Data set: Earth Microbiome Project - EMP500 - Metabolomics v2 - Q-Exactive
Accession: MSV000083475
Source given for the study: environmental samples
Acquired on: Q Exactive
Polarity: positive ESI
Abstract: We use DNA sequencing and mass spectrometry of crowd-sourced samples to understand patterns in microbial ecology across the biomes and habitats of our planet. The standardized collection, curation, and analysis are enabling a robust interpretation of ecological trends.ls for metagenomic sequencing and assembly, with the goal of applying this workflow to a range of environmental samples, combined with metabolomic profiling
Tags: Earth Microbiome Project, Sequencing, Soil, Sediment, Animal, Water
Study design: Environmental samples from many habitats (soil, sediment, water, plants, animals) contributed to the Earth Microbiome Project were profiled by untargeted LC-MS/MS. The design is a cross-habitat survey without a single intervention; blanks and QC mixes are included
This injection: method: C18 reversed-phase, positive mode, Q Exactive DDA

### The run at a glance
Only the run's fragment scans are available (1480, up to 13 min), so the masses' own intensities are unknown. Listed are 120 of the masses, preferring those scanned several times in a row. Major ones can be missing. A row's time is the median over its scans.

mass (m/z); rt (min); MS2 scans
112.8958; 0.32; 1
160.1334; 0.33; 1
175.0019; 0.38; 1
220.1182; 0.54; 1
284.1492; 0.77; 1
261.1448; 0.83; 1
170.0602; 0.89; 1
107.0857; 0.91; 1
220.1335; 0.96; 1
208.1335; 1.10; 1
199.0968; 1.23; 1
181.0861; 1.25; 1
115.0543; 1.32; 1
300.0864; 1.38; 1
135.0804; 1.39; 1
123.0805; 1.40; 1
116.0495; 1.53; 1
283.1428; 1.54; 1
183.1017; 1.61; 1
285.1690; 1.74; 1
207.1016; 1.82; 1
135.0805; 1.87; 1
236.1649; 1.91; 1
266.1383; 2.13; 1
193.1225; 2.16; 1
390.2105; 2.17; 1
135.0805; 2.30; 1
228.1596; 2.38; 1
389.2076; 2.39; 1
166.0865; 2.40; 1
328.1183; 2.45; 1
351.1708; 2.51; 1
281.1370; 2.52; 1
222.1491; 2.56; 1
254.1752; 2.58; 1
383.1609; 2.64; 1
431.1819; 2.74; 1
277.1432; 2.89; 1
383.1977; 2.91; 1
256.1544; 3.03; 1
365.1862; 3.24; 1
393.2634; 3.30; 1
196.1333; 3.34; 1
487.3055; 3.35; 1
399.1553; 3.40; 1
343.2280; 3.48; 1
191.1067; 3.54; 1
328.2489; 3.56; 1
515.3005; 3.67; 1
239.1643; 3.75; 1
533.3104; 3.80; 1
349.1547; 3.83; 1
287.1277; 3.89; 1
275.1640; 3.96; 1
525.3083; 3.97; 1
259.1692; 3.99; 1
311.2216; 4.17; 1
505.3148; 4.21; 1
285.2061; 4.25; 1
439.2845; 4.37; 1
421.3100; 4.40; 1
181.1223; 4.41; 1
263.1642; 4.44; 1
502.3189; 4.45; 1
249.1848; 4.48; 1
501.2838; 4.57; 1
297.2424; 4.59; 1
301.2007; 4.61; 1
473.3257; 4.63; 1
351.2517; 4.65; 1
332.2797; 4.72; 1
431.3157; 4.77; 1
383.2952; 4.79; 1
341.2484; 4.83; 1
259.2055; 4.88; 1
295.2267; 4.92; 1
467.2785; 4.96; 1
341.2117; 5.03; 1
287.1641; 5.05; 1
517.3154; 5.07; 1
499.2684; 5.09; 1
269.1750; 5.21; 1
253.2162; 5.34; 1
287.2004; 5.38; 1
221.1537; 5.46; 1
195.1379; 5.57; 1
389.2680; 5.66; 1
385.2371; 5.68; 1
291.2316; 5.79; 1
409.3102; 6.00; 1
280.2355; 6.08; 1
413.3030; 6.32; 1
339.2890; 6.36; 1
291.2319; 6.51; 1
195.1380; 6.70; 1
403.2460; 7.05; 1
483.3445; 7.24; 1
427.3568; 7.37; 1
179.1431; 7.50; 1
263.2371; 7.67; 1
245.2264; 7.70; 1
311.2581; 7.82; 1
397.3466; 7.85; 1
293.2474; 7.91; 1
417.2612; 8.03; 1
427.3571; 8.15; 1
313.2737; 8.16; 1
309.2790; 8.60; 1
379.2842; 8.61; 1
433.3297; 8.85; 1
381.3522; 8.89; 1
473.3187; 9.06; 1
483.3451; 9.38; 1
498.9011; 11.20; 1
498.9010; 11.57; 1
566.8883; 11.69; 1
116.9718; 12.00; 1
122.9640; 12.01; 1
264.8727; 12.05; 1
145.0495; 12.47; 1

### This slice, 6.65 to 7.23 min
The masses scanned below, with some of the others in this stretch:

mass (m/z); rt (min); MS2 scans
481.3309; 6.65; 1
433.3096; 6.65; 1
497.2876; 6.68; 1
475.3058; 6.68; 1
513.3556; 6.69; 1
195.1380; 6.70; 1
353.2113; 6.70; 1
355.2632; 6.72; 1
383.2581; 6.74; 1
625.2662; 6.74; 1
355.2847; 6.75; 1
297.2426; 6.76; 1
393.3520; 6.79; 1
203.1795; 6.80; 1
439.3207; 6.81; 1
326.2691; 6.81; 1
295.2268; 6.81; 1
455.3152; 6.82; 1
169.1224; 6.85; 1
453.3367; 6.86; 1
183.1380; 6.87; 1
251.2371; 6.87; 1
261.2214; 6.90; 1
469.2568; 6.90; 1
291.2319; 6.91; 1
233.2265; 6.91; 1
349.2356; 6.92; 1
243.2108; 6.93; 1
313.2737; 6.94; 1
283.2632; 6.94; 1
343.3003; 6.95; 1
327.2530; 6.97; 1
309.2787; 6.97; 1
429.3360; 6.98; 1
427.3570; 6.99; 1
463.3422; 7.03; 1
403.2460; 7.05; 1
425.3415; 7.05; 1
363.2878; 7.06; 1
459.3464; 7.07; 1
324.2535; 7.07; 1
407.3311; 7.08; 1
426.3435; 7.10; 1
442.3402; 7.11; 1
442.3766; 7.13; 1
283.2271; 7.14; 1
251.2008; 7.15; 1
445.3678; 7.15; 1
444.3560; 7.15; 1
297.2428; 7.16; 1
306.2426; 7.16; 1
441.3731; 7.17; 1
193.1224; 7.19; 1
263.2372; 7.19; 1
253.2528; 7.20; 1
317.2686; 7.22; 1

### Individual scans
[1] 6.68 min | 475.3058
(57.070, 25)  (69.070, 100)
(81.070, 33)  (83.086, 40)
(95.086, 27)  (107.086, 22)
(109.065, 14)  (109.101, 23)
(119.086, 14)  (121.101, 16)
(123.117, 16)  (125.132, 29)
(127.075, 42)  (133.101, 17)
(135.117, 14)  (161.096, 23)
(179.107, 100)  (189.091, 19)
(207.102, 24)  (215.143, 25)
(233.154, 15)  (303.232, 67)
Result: The ion is C28H43O6+.
Annotated peaks: m/z 303.232 C20H31O2+; m/z 233.154 C15H21O2+; m/z 215.143 C15H19O+; m/z 207.102 C12H15O3+; m/z 189.091 C12H13O2+; m/z 179.107 C11H15O2+; m/z 161.096 C11H13O+; m/z 127.075 C7H11O2+; m/z 125.132 C9H17+; m/z 119.086 C9H11+; m/z 109.101 C8H13+; m/z 109.065 C7H9O+; m/z 107.086 C8H11+; m/z 95.086 C7H11+; m/z 83.086 C6H11+; m/z 81.070 C6H9+; m/z 69.070 C5H9+; m/z 57.070 C4H9+

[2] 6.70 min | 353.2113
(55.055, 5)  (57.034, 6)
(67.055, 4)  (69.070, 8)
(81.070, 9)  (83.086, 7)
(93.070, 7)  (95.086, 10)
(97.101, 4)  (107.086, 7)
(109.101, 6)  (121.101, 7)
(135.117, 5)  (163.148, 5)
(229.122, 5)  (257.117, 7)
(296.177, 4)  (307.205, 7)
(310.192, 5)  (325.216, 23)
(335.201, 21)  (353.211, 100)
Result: The ion is C23H29O3+.
Annotated peaks: m/z 353.211 C23H29O3+ precursor; m/z 335.201 C23H27O2+; m/z 325.216 C22H29O2+; m/z 310.192 C21H26O2+•; m/z 307.205 C22H27O+; m/z 296.177 C20H24O2+•; m/z 257.117 C16H17O3+; m/z 229.122 C15H17O2+; m/z 163.148 C12H19+; m/z 109.101 C8H13+; m/z 107.086 C8H11+; m/z 97.101 C7H13+; m/z 95.086 C7H11+; m/z 93.070 C7H9+; m/z 83.086 C6H11+; m/z 81.070 C6H9+; m/z 69.070 C5H9+; m/z 67.055 C5H7+; m/z 57.034 C3H5O+; m/z 55.055 C4H7+

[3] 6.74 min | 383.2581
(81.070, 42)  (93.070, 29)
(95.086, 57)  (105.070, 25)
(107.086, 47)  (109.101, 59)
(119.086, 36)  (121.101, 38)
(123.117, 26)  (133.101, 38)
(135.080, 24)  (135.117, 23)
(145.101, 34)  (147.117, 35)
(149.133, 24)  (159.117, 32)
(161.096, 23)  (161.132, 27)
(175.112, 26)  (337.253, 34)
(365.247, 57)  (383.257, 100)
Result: Best ion formula, uncertain: C25H35O3+.
Candidates for C25H36O4 [M+H-H2O]+, with the chance of each: Ophiobolin A, CC(C)=CC1CC(C)C2(CCC3(C)CC4C(C(=O)CC4(C)O)C(C=O)=CCC32)O1: 0.07; Asperophiobolin F, CC1=CC(=O)C2C(C=O)=CCC3C(C(C)C=CC(O)C(C)(C)O)CCC3(C)CC12: 0.04; not listed: 0.89
Annotated peaks: m/z 383.257 C25H35O3+ precursor; m/z 365.247 C25H33O2+; m/z 337.253 C24H33O+; m/z 175.112 C12H15O+; m/z 161.096 C11H13O+; m/z 149.133 C11H17+; m/z 119.086 C9H11+; m/z 109.101 C8H13+; m/z 107.086 C8H11+; m/z 105.070 C8H9+; m/z 95.086 C7H11+; m/z 93.070 C7H9+; m/z 81.070 C6H9+

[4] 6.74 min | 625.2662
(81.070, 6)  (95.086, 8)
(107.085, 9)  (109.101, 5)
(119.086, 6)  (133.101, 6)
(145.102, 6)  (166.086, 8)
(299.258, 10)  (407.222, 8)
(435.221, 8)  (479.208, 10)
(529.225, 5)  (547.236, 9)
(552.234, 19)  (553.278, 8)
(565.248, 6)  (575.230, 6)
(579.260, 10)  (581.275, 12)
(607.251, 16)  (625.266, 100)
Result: Best ion formula, uncertain: C35H37N4O7+.
Annotated peaks: m/z 625.266 C35H37N4O7+ precursor; m/z 581.275 C34H37N4O5+; m/z 579.260 C34H35N4O5+; m/z 575.230 C34H31N4O5+; m/z 529.225 C33H29N4O3+; m/z 479.208 C29H27N4O3+; m/z 435.221 C30H29NO2+•; m/z 166.086 C9H12NO2+; m/z 119.086 C9H11+; m/z 109.101 C8H13+; m/z 107.085 C8H11+; m/z 95.086 C7H11+; m/z 81.070 C6H9+

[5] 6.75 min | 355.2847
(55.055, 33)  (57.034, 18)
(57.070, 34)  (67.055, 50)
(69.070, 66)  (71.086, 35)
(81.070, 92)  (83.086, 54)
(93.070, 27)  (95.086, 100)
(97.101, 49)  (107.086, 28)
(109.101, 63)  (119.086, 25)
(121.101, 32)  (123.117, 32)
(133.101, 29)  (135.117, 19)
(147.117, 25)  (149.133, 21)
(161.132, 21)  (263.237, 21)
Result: Ion C21H39O4+, likely [M+H]+ of C21H38O4; structure open. Likely class: Fatty Acyls.
Annotated peaks: m/z 263.237 C18H31O+; m/z 149.133 C11H17+; m/z 119.086 C9H11+; m/z 109.101 C8H13+; m/z 107.086 C8H11+; m/z 97.101 C7H13+; m/z 95.086 C7H11+; m/z 93.070 C7H9+; m/z 83.086 C6H11+; m/z 81.070 C6H9+; m/z 71.086 C5H11+; m/z 69.070 C5H9+; m/z 67.055 C5H7+; m/z 57.070 C4H9+; m/z 57.034 C3H5O+; m/z 55.055 C4H7+

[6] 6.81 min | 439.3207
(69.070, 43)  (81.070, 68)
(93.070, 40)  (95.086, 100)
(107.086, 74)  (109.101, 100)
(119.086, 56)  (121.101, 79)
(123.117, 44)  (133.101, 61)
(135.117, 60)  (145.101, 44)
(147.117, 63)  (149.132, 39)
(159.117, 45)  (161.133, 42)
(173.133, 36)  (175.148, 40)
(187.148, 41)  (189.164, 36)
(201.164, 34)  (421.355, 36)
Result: Level 3: related to the [M+H-H2O]+ ion of enoxolone, CC1(C(=O)O)CCC2(C)CCC3(C)C(=CC(=O)C4C5(C)CCC(O)C(C)(C)C5CCC43C)C2C1, with -CH2 (-14.0157 Da). 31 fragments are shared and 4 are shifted. Ion formula C29H43O3+. The link is tentative.
Annotated peaks: m/z 201.164 C15H21+; m/z 189.164 C14H21+; m/z 187.148 C14H19+; m/z 175.148 C13H19+; m/z 149.132 C11H17+; m/z 119.086 C9H11+; m/z 109.101 C8H13+; m/z 107.086 C8H11+; m/z 95.086 C7H11+; m/z 93.070 C7H9+; m/z 81.070 C6H9+; m/z 69.070 C5H9+

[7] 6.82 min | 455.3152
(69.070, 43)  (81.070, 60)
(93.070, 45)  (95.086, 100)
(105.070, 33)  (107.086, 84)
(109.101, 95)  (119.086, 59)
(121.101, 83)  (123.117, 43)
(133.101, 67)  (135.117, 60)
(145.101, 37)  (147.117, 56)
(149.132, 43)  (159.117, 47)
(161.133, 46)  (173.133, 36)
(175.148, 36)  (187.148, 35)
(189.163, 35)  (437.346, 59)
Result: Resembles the [M+H-H2O]+ spectrum of Alisol B 23-acetate (CC(=O)OC(CC(C)C1=C2CC(O)C3C4(C)CCC(=O)C(C)(C)C4CCC3(C)C2(C)CC1)C1OC1(C)C, m/z 497.3625); the precursor differs by -C3H6. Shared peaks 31, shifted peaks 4. That gives C29H43O4+. Treat the relationship as a lead only.
Annotated peaks: m/z 189.163 C14H21+; m/z 187.148 C14H19+; m/z 175.148 C13H19+; m/z 149.132 C11H17+; m/z 119.086 C9H11+; m/z 109.101 C8H13+; m/z 107.086 C8H11+; m/z 105.070 C8H9+; m/z 95.086 C7H11+; m/z 93.070 C7H9+; m/z 81.070 C6H9+; m/z 69.070 C5H9+

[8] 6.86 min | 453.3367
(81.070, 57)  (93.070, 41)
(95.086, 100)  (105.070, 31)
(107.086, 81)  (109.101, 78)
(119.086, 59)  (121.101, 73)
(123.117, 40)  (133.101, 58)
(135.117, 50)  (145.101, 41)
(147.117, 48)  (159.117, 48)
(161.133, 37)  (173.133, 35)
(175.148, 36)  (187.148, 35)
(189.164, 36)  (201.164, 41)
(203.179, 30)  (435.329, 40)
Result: C30H46O4, seen as [M+H-H2O]+. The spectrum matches enoxolone, CC1(C(=O)O)CCC2(C)CCC3(C)C(=CC(=O)C4C5(C)CCC(O)C(C)(C)C5CCC43C)C2C1 (MSI level 2). Belongs to Lipids and lipid-like molecules > Prenol lipids.
Annotated peaks: m/z 201.164 C15H21+; m/z 189.164 C14H21+; m/z 187.148 C14H19+; m/z 175.148 C13H19+; m/z 119.086 C9H11+; m/z 109.101 C8H13+; m/z 107.086 C8H11+; m/z 105.070 C8H9+; m/z 95.086 C7H11+; m/z 93.070 C7H9+; m/z 81.070 C6H9+

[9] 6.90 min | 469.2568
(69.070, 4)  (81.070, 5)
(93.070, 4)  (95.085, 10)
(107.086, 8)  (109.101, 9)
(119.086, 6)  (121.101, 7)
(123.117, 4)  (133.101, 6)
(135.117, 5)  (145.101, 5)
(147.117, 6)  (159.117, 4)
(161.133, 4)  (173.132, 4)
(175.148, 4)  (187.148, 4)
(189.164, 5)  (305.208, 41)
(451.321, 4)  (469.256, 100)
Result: Ion C26H38NaO6+, likely [M+Na]+ of C26H38O6; structure open.
Annotated peaks: m/z 469.256 C26H38NaO6+ precursor; m/z 305.208 C17H30NaO3+; m/z 189.164 C14H21+; m/z 187.148 C14H19+; m/z 175.148 C13H19+; m/z 119.086 C9H11+; m/z 109.101 C8H13+; m/z 107.086 C8H11+; m/z 95.085 C7H11+; m/z 93.070 C7H9+; m/z 81.070 C6H9+; m/z 69.070 C5H9+

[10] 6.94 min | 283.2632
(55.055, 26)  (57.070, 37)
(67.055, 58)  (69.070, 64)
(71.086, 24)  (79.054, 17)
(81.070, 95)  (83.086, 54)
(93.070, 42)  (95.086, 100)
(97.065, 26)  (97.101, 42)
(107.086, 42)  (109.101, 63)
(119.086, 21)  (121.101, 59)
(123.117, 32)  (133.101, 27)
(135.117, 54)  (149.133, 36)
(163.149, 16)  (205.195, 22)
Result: Ion C18H35O2+, likely [M+H]+ of C18H34O2; structure open.
Annotated peaks: m/z 205.195 C15H25+; m/z 149.133 C11H17+; m/z 119.086 C9H11+; m/z 109.101 C8H13+; m/z 107.086 C8H11+; m/z 97.101 C7H13+; m/z 97.065 C6H9O+; m/z 95.086 C7H11+; m/z 93.070 C7H9+; m/z 83.086 C6H11+; m/z 81.070 C6H9+; m/z 79.054 C6H7+; m/z 71.086 C5H11+; m/z 69.070 C5H9+; m/z 67.055 C5H7+; m/z 57.070 C4H9+; m/z 55.055 C4H7+

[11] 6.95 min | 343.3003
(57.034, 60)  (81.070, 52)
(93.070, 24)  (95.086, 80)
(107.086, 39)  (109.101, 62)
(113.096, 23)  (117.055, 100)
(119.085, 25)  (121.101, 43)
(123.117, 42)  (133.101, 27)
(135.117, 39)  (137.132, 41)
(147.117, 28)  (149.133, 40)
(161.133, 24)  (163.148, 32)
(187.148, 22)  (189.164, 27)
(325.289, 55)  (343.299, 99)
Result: The ion is C24H39O+. Likely class: Steroids and steroid derivatives.
Annotated peaks: m/z 343.299 C24H39O+ precursor; m/z 325.289 C24H37+; m/z 189.164 C14H21+; m/z 187.148 C14H19+; m/z 163.148 C12H19+; m/z 149.133 C11H17+; m/z 137.132 C10H17+; m/z 119.085 C9H11+; m/z 113.096 C7H13O+; m/z 109.101 C8H13+; m/z 107.086 C8H11+; m/z 95.086 C7H11+; m/z 93.070 C7H9+; m/z 81.070 C6H9+; m/z 57.034 C3H5O+

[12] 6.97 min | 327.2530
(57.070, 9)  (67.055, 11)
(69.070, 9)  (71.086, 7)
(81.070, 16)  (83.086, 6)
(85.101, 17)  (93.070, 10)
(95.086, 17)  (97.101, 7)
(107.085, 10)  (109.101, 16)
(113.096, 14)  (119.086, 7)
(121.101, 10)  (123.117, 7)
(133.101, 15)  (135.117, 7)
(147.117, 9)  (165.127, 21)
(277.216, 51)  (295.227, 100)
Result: Ion C19H35O4+, likely [M+H]+ of C19H34O4; structure open. Likely class: Fatty Acyls.
Candidates for C19H34O4 [M+H]+, with the chance of each: methyl 9,12-dioxooctadecanoate, CCCCCCC(=O)CCC(=O)CCCCCCCC(=O)OC: 0.22; methyl 8,11-dioxooctadecanoate, CCCCCCCC(=O)CCC(=O)CCCCCCC(=O)OC: 0.03; not listed: 0.75
Annotated peaks: m/z 295.227 C18H31O3+; m/z 277.216 C18H29O2+; m/z 165.127 C11H17O+; m/z 119.086 C9H11+; m/z 113.096 C7H13O+; m/z 109.101 C8H13+; m/z 107.085 C8H11+; m/z 97.101 C7H13+; m/z 95.086 C7H11+; m/z 93.070 C7H9+; m/z 85.101 C6H13+; m/z 83.086 C6H11+; m/z 81.070 C6H9+; m/z 71.086 C5H11+; m/z 69.070 C5H9+; m/z 67.055 C5H7+; m/z 57.070 C4H9+

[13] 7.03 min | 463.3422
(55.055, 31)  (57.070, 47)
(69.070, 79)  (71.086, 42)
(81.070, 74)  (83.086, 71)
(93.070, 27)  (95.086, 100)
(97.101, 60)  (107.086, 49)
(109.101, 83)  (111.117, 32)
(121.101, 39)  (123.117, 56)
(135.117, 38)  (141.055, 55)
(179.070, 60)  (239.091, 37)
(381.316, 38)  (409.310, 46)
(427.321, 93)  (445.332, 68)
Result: The ion is C28H47O5+.
Annotated peaks: m/z 445.332 C28H45O4+; m/z 427.321 C28H43O3+; m/z 409.310 C28H41O2+; m/z 381.316 C27H41O+; m/z 239.091 C12H15O5+; m/z 179.070 C10H11O3+; m/z 141.055 C7H9O3+; m/z 111.117 C8H15+; m/z 109.101 C8H13+; m/z 107.086 C8H11+; m/z 97.101 C7H13+; m/z 95.086 C7H11+; m/z 93.070 C7H9+; m/z 83.086 C6H11+; m/z 81.070 C6H9+; m/z 71.086 C5H11+; m/z 69.070 C5H9+; m/z 57.070 C4H9+; m/z 55.055 C4H7+

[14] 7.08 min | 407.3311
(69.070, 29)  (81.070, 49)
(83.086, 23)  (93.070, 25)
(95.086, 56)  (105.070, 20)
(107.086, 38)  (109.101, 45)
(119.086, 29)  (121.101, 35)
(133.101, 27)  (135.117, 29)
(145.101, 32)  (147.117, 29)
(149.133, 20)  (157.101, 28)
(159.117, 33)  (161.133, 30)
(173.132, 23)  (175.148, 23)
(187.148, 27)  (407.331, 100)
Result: The ion is C29H43O+.
Annotated peaks: m/z 407.331 C29H43O+ precursor; m/z 187.148 C14H19+; m/z 175.148 C13H19+; m/z 149.133 C11H17+; m/z 119.086 C9H11+; m/z 109.101 C8H13+; m/z 107.086 C8H11+; m/z 105.070 C8H9+; m/z 95.086 C7H11+; m/z 93.070 C7H9+; m/z 83.086 C6H11+; m/z 81.070 C6H9+; m/z 69.070 C5H9+

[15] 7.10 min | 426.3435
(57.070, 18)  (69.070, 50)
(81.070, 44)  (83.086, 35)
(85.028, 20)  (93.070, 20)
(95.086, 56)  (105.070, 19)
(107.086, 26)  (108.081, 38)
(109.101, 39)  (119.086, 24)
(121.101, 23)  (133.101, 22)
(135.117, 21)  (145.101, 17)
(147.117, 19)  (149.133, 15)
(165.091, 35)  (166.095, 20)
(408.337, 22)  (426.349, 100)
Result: Small ions: 165.091 C10H13O2+, 149.133 C11H17+, 119.086 C9H11+, 109.101 C8H13+, 108.081 C7H10N+, 107.086 C8H11+, 105.070 C8H9+, 95.086 C7H11+, 93.070 C7H9+, 85.028 C4H5O2+, 83.086 C6H11+, 81.070 C6H9+, 69.070 C5H9+, 57.070 C4H9+.

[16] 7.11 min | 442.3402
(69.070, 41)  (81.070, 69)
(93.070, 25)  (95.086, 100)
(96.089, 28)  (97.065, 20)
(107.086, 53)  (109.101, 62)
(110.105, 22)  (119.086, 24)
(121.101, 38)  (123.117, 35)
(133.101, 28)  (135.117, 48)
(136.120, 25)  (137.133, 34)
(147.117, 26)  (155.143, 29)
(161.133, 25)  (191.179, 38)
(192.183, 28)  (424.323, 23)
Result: Ion C29H45O3+, likely [M+H]+ of C29H44O3; structure open. The selected precursor is its M+1 isotope peak.

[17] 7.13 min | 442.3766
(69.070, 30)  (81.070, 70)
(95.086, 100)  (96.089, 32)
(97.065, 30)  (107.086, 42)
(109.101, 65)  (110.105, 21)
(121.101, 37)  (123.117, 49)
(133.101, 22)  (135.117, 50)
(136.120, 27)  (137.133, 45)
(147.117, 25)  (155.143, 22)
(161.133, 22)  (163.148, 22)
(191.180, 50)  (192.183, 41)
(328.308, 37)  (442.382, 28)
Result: The ion is C30H49O2+. Likely class: Prenol lipids. The selected precursor is its M+1 isotope peak.

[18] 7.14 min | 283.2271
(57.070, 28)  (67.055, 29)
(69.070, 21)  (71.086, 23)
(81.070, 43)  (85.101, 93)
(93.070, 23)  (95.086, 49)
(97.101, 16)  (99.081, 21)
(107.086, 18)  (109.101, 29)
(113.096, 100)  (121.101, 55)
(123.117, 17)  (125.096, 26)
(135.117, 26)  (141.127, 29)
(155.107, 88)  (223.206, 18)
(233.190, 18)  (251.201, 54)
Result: Tentatively the lipid FA 16:2;O methyl ester (C17H30O3, [M+H]+).
Annotated peaks: m/z 251.201 C16H27O2+; m/z 233.190 C16H25O+; m/z 223.206 C15H27O+; m/z 155.107 C9H15O2+; m/z 141.127 C9H17O+; m/z 125.096 C8H13O+; m/z 113.096 C7H13O+; m/z 109.101 C8H13+; m/z 107.086 C8H11+; m/z 99.081 C6H11O+; m/z 97.101 C7H13+; m/z 95.086 C7H11+; m/z 93.070 C7H9+; m/z 85.101 C6H13+; m/z 81.070 C6H9+; m/z 71.086 C5H11+; m/z 69.070 C5H9+; m/z 67.055 C5H7+; m/z 57.070 C4H9+

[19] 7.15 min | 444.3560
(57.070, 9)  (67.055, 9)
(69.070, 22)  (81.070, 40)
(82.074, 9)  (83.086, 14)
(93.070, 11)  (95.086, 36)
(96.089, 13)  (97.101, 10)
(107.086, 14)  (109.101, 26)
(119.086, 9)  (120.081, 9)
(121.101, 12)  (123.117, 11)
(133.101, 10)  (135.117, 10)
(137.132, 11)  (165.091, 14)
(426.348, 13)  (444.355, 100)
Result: Small ions: 165.091 C10H13O2+, 137.132 C10H17+, 120.081 C8H10N+, 119.086 C9H11+, 109.101 C8H13+, 107.086 C8H11+, 97.101 C7H13+, 95.086 C7H11+, 93.070 C7H9+, 83.086 C6H11+, 81.070 C6H9+, 69.070 C5H9+, 67.055 C5H7+, 57.070 C4H9+.

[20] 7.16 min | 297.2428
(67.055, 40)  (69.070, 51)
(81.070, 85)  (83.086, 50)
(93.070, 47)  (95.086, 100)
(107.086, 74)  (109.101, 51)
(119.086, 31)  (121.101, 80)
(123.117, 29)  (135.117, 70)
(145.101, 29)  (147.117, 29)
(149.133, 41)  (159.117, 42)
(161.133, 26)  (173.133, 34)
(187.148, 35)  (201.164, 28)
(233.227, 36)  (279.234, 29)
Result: Tentatively the lipid FA 18:1;O2 (C18H34O4, [M+H-H2O]+).
Annotated peaks: m/z 233.227 C17H29+; m/z 201.164 C15H21+; m/z 149.133 C11H17+; m/z 119.086 C9H11+; m/z 109.101 C8H13+; m/z 107.086 C8H11+; m/z 95.086 C7H11+; m/z 93.070 C7H9+; m/z 83.086 C6H11+; m/z 81.070 C6H9+; m/z 69.070 C5H9+; m/z 67.055 C5H7+

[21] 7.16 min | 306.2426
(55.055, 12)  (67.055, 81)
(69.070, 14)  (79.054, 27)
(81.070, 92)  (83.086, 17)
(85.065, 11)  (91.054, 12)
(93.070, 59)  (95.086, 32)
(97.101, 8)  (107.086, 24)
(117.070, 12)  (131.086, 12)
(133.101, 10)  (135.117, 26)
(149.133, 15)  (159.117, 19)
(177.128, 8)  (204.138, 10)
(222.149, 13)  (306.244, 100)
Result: Best ion formula, uncertain: C19H32NO2+.
Annotated peaks: m/z 306.244 C19H32NO2+ precursor; m/z 222.149 C13H20NO2+; m/z 204.138 C13H18NO+; m/z 177.128 C12H17O+; m/z 149.133 C11H17+; m/z 117.070 C9H9+; m/z 107.086 C8H11+; m/z 97.101 C7H13+; m/z 95.086 C7H11+; m/z 93.070 C7H9+; m/z 91.054 C7H7+; m/z 85.065 C5H9O+; m/z 83.086 C6H11+; m/z 81.070 C6H9+; m/z 79.054 C6H7+; m/z 69.070 C5H9+; m/z 67.055 C5H7+; m/z 55.055 C4H7+

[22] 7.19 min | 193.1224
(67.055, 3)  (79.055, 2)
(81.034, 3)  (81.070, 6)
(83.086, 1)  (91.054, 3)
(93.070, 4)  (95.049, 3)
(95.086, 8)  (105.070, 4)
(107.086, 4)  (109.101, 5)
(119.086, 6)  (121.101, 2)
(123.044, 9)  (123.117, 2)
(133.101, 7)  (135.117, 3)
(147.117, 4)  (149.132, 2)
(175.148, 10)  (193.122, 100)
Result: The ion is C12H17O2+.
Annotated peaks: m/z 193.122 C12H17O2+ precursor; m/z 149.132 C11H17+; m/z 123.044 C7H7O2+; m/z 119.086 C9H11+; m/z 109.101 C8H13+; m/z 107.086 C8H11+; m/z 105.070 C8H9+; m/z 95.086 C7H11+; m/z 95.049 C6H7O+; m/z 93.070 C7H9+; m/z 91.054 C7H7+; m/z 83.086 C6H11+; m/z 81.070 C6H9+; m/z 81.034 C5H5O+; m/z 79.055 C6H7+; m/z 67.055 C5H7+

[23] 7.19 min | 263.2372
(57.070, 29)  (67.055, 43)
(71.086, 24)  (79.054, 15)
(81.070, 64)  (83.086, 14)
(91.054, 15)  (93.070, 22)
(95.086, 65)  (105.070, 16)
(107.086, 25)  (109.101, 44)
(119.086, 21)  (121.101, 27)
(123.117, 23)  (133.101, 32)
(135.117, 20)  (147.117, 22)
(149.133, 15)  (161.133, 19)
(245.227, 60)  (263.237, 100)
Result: The ion is C18H31O+.
Annotated peaks: m/z 263.237 C18H31O+ precursor; m/z 245.227 C18H29+; m/z 149.133 C11H17+; m/z 119.086 C9H11+; m/z 109.101 C8H13+; m/z 107.086 C8H11+; m/z 105.070 C8H9+; m/z 95.086 C7H11+; m/z 93.070 C7H9+; m/z 91.054 C7H7+; m/z 83.086 C6H11+; m/z 81.070 C6H9+; m/z 79.054 C6H7+; m/z 71.086 C5H11+; m/z 67.055 C5H7+; m/z 57.070 C4H9+

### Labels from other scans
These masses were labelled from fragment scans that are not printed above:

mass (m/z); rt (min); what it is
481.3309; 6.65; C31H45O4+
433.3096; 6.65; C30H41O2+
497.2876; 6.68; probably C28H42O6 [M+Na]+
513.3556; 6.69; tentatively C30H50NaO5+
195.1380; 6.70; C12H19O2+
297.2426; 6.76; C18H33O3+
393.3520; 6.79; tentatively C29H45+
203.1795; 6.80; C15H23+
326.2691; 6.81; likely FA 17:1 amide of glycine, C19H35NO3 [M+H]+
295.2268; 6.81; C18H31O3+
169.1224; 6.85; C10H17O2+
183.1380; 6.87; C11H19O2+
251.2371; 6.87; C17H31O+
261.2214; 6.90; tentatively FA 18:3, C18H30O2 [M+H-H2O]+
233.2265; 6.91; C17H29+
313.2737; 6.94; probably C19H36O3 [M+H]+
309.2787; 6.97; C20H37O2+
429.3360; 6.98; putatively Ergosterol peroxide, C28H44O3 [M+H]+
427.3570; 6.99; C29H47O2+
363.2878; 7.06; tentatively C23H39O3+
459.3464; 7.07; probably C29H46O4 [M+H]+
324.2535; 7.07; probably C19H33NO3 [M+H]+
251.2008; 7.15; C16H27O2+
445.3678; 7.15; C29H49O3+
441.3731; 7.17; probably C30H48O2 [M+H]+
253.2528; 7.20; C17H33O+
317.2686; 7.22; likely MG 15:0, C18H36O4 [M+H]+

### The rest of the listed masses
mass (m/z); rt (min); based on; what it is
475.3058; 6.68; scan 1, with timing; probably [M+H]+ of the molecule that gives 497.2876 (C28H42O6)
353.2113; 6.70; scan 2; C23H29O3+
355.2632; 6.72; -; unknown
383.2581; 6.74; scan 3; tentatively C25H35O3+
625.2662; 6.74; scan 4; tentatively C35H37N4O7+
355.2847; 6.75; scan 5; probably C21H38O4 [M+H]+
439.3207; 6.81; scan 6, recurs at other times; C29H43O3+ (perhaps background, or a peak's tail)
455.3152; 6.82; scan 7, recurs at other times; C29H43O4+ (perhaps background, or a peak's tail)
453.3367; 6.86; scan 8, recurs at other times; putatively enoxolone, C30H46O4 [M+H-H2O]+ (perhaps background, or a peak's tail)
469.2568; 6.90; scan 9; probably C26H38O6 [M+Na]+
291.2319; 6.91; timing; probably [M+H-2H2O]+ of the molecule that gives 327.2530 (C19H34O4)
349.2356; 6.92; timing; probably [M+Na]+ of the molecule that gives 327.2530 (C19H34O4)
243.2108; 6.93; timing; probably [M+H-2H2O]+ of the molecule that gives 261.2214 (tentatively FA 18:3)
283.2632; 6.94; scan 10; probably C18H34O2 [M+H]+
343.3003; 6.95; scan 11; C24H39O+
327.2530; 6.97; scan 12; probably C19H34O4 [M+H]+
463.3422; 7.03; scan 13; C28H47O5+
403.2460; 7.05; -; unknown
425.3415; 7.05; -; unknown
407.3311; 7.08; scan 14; C29H43O+
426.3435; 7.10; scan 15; unknown
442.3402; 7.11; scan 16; perhaps an isotope peak of C29H45O3+
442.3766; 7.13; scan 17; perhaps an isotope peak of C30H49O2+
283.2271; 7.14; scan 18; tentatively FA 16:2;O methyl ester, C17H30O3 [M+H]+
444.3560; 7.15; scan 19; unknown
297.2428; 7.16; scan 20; tentatively FA 18:1;O2, C18H34O4 [M+H-H2O]+
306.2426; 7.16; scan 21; tentatively C19H32NO2+
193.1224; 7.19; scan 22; C12H17O2+
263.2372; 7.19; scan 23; C18H31O+

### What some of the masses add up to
- At 6.68 min, 2 masses probably come from one molecule, C28H42O6: 497.2876 [M+Na]+ and 475.3058 [M+H]+.
- At 6.90 min, 2 masses probably come from one molecule, tentatively FA 18:3 (C18H30O2): 261.2214 [M+H-H2O]+ and 243.2108 [M+H-2H2O]+.
- At 6.97 min, 3 masses probably come from one molecule, C19H34O4: 327.2530 [M+H]+, 349.2356 [M+Na]+ and 291.2319 [M+H-2H2O]+.